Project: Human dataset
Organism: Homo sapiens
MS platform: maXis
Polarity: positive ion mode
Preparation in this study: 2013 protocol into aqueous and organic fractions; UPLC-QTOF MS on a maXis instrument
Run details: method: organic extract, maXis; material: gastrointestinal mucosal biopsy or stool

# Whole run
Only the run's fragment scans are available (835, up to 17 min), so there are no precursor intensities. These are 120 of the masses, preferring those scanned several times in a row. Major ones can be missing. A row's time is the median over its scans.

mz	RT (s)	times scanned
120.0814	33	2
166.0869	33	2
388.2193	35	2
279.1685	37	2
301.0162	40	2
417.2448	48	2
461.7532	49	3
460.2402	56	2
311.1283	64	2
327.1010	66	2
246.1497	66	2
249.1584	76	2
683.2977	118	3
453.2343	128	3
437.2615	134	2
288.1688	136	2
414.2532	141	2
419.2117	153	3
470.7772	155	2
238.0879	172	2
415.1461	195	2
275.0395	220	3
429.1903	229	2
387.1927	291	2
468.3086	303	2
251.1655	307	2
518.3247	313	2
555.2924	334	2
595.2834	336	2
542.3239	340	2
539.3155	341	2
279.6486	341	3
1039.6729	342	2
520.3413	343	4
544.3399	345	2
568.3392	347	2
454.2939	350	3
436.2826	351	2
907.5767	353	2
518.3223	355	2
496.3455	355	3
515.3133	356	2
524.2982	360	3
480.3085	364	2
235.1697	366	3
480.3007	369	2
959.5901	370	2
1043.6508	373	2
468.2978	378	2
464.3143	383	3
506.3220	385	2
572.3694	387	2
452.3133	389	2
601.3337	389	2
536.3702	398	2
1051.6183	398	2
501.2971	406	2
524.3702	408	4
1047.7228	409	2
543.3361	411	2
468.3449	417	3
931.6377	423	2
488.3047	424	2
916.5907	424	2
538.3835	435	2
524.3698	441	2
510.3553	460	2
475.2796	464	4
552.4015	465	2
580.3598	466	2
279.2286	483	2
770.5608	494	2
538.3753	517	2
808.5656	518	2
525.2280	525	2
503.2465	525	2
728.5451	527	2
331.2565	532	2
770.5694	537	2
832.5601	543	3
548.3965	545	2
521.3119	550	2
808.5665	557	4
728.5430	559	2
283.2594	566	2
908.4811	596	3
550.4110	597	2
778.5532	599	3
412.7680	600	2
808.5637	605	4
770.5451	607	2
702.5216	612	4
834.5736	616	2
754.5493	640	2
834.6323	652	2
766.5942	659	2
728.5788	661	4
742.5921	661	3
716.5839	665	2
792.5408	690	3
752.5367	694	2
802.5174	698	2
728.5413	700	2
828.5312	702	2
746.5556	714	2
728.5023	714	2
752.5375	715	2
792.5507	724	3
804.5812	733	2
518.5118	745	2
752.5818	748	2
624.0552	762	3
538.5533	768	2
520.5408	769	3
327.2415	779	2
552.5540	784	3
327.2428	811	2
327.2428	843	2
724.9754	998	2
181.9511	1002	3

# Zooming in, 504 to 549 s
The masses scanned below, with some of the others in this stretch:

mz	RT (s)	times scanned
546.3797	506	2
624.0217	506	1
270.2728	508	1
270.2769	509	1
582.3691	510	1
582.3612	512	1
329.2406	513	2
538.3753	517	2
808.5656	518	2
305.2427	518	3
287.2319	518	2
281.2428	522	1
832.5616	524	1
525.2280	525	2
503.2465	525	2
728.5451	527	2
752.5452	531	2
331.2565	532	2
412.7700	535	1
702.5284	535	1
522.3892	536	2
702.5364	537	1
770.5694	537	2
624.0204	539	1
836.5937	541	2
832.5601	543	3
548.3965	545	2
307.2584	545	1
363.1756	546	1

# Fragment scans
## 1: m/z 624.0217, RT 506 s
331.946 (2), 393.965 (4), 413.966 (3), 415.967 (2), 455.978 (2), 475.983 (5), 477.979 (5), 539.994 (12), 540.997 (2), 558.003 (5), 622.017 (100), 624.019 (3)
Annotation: Reads as inorganic or metal-containing ion. (p = 0.80)

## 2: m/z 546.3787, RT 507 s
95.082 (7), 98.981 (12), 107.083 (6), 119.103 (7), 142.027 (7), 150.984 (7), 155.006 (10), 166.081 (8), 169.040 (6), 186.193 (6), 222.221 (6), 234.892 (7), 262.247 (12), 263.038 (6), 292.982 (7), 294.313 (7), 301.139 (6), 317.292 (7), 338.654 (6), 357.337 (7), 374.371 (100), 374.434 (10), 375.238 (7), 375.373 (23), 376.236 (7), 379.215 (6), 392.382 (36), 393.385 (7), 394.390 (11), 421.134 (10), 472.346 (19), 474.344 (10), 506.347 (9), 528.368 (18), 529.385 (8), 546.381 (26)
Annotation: Losses from the precursor: H2O to 528.368.

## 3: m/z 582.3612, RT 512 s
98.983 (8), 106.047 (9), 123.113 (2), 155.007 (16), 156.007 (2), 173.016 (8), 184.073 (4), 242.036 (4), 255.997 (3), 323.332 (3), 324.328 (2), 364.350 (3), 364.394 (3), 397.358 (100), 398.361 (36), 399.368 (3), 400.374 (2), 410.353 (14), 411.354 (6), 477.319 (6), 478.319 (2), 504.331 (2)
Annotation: Formula candidates: C29H53NNaO9+, score 0.10.

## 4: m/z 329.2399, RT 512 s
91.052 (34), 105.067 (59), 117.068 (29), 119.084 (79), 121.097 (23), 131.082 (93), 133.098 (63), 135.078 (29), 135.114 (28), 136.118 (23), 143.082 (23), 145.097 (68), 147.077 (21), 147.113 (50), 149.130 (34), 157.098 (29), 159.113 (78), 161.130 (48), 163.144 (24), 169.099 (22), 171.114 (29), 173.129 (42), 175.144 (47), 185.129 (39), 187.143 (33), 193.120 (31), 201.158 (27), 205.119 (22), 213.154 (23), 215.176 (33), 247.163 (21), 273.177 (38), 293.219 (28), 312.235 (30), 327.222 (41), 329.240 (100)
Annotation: Losses from the precursor: 2 H2O to 293.219, C4H8 to 273.177.

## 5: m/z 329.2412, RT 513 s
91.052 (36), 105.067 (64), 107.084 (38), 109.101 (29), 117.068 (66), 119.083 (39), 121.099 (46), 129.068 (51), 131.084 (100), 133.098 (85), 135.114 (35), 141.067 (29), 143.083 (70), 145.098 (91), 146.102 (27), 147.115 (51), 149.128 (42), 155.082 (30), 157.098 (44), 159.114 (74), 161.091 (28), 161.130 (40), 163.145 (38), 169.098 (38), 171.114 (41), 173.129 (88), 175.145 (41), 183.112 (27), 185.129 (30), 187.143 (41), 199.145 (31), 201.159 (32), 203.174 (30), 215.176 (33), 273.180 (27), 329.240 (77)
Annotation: Losses from the precursor: C4H8 to 273.180. By mass alone: 161.091 C6H13N2O3+.

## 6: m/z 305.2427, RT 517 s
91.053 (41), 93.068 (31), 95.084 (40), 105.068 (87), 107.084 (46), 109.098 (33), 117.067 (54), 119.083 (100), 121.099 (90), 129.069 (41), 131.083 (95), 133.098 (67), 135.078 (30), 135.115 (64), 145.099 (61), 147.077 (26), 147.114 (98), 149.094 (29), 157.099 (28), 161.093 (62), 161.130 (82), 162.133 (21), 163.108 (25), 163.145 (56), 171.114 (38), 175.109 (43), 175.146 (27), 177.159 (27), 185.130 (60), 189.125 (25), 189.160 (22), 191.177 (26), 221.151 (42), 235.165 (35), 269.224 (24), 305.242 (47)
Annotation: Losses from the precursor: 2 H2O to 269.224.

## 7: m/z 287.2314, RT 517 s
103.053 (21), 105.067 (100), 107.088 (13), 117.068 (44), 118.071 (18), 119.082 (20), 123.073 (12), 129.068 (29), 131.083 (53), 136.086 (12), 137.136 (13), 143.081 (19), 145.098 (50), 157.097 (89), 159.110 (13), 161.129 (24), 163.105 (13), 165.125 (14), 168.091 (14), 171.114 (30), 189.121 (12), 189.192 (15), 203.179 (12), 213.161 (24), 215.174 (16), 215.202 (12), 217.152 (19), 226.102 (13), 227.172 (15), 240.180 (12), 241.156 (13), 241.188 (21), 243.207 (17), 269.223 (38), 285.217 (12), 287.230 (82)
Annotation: Formula candidates: C15H31N2O3+, score 0.83. If right, neutral C15H30N2O3, [M+H]+. Assuming C15H31N2O3+: fragment formulas: 269.223 C15H29N2O2+, 243.207 C13H27N2O2+, 215.202 C13H27O2+, 215.174 C11H23N2O2+, 213.161 C11H21N2O2+, 171.114 C8H15N2O2+, 165.125 C6H17N2O3+, 161.129 C7H17N2O2+, 157.097 C7H13N2O2+, 145.098 C6H13N2O2+, 143.081 C6H11N2O2+, 131.083 C5H11N2O2+, 119.082 C4H11N2O2+, 105.067 C3H9N2O2+, 103.053 C8H7+. Losses from the precursor: H2O to 269.223.

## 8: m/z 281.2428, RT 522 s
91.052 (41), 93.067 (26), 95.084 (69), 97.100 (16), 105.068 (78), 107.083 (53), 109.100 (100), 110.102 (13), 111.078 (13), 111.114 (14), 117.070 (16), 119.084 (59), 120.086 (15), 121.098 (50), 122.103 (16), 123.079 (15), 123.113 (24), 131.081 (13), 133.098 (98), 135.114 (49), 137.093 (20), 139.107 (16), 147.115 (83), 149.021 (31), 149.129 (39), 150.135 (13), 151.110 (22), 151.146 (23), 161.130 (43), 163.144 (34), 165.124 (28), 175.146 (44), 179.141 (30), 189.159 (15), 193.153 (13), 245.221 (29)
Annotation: Losses from the precursor: 2 H2O to 245.221.

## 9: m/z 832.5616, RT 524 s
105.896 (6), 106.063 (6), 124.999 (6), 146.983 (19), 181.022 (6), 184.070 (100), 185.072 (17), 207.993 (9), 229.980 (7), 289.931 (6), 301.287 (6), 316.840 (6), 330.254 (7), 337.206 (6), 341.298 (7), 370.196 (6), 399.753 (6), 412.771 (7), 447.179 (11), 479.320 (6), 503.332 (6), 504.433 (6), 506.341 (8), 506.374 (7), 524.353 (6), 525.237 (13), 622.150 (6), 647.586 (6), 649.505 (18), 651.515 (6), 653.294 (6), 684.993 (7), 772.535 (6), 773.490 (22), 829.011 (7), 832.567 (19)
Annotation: Tentative composition C44H83NO11P+. A better scan would help confirm this.

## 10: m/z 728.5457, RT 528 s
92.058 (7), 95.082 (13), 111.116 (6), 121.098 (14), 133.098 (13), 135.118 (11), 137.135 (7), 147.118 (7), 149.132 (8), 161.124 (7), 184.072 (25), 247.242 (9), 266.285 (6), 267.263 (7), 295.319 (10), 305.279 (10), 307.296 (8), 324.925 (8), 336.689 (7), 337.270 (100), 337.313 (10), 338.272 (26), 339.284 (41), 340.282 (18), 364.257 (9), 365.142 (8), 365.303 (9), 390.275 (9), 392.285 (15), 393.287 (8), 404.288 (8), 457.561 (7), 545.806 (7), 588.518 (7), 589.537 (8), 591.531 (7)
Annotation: By mass alone: 135.118 C10H15+, 111.116 C8H15+.

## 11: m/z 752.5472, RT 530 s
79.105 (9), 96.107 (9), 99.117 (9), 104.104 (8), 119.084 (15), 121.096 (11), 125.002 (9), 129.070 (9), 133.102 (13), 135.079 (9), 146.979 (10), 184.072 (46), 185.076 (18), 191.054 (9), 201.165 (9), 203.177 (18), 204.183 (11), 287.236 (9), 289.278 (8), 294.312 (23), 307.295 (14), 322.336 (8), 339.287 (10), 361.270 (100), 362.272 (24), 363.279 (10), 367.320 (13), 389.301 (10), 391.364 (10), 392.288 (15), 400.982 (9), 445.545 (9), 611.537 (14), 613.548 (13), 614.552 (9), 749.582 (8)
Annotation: By mass alone: 133.102 C10H13+, 129.070 C10H9+, 121.096 C4H13N2O2+, 99.117 C7H15+.

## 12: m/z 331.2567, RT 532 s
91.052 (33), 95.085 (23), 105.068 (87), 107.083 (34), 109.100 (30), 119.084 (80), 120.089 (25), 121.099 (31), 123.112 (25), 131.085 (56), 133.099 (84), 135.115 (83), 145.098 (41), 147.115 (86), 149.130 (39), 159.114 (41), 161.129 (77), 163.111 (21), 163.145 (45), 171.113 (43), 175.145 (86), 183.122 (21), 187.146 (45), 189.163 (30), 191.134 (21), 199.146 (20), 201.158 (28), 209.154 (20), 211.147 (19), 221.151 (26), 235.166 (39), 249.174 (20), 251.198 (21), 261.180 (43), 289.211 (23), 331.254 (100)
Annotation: Losses from the precursor: C3H6 to 289.211.

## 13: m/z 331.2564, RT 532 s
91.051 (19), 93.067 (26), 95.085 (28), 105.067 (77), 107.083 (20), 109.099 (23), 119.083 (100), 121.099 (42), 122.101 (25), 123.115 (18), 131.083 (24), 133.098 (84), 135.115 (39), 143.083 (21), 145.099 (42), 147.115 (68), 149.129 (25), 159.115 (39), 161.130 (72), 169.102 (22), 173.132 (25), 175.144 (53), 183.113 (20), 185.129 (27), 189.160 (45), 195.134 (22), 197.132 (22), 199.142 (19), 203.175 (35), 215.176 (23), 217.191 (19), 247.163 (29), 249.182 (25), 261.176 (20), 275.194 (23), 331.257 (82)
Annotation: Losses from the precursor: C4H8 to 275.194.

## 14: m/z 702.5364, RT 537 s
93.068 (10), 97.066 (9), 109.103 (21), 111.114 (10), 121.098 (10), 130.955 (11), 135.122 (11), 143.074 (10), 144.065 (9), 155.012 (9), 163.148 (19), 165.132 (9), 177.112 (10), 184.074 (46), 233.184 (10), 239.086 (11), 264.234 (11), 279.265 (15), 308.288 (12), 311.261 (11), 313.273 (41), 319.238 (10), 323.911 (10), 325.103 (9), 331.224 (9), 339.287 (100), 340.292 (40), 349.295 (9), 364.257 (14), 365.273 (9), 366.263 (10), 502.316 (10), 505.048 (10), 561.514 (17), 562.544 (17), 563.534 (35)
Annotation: Tentative composition C39H77NO7P+. A better scan would help confirm this. (p = 0.90).
Fragment ions:
  97.066 C6H9O+
  144.065 C6H10NO3+
  163.148 C12H19+
  184.074 C5H15NO4P+
  264.234 C17H30NO+
  313.273 C19H37O3+
  319.238 C17H36O3P+
  331.224 C21H31O3+
  339.287 C21H39O3+
  366.263 C21H36NO4+

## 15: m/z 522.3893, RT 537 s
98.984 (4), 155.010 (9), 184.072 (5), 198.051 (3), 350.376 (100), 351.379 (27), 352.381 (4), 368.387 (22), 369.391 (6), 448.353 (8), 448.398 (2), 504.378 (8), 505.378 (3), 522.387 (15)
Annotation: Tentatively the lipid LPE O-22:1 (C27H56NO6P, [M+H]+). (p = 0.86).
Fragment ions:
  155.010 C3H8O5P+
  184.072 C5H15NO4P+
  350.376 C24H48N+
  368.387 C24H50NO+
  448.353 C24H51NO4P+
  504.378 C27H55NO5P+
  522.387 precursor

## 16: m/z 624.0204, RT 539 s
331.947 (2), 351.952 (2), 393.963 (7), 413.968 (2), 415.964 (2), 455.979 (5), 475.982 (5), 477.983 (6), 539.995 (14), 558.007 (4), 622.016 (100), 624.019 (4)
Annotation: Reads as inorganic or metal-containing ion. (p = 0.80)

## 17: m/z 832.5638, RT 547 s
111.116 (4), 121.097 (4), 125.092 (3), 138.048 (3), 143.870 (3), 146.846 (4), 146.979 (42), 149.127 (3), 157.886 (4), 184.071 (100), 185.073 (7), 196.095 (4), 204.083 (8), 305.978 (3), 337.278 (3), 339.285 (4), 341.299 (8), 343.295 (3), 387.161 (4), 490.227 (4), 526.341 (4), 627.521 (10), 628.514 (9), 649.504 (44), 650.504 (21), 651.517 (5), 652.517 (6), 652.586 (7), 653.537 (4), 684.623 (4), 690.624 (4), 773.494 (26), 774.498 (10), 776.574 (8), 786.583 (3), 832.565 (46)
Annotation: Tentative composition C44H83NO11P+. A better scan would help confirm this. (p = 0.65).
Possible structures for C44H82NO11P [M+H]+ (probability):
  p-isopgf2-pc, CCCCCCCCCCCCCCCC(=O)OCC(COP(=O)([O-])OCC[N+](C)(C)C)OC(=O)CCCC=CCC1C(O)CC(O)C1C=CC(O)CCCCC, p=0.12
  none of these, p=0.88
Fragment ions:
  204.083 C15H10N+
  627.521 C37H71O7+
  628.514 C36H70NO7+
  649.504 C39H69O7+
  773.494 C41H74O11P+
  776.574 C42H83NO9P+
  832.565 precursor

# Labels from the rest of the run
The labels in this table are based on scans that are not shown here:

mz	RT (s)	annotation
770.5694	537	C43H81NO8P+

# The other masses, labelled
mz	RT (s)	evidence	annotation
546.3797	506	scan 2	unlabelled
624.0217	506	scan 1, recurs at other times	probably an inorganic or metal-containing ion (perhaps background, or a peak's tail)
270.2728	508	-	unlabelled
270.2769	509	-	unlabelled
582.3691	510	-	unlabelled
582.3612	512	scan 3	unlabelled
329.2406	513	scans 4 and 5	unlabelled
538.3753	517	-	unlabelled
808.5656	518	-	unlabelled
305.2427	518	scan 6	unlabelled
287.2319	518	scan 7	unlabelled
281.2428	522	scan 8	unlabelled
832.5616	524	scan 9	tentatively C44H83NO11P+
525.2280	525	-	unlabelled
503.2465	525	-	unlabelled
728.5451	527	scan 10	unlabelled
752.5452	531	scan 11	unlabelled
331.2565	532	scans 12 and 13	unlabelled
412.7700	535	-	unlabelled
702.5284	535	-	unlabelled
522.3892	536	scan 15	tentatively LPE O-22:1, C27H56NO6P [M+H]+
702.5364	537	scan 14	tentatively C39H77NO7P+
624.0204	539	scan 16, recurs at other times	probably an inorganic or metal-containing ion (perhaps background, or a peak's tail)
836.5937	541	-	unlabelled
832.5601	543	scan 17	tentatively C44H83NO11P+
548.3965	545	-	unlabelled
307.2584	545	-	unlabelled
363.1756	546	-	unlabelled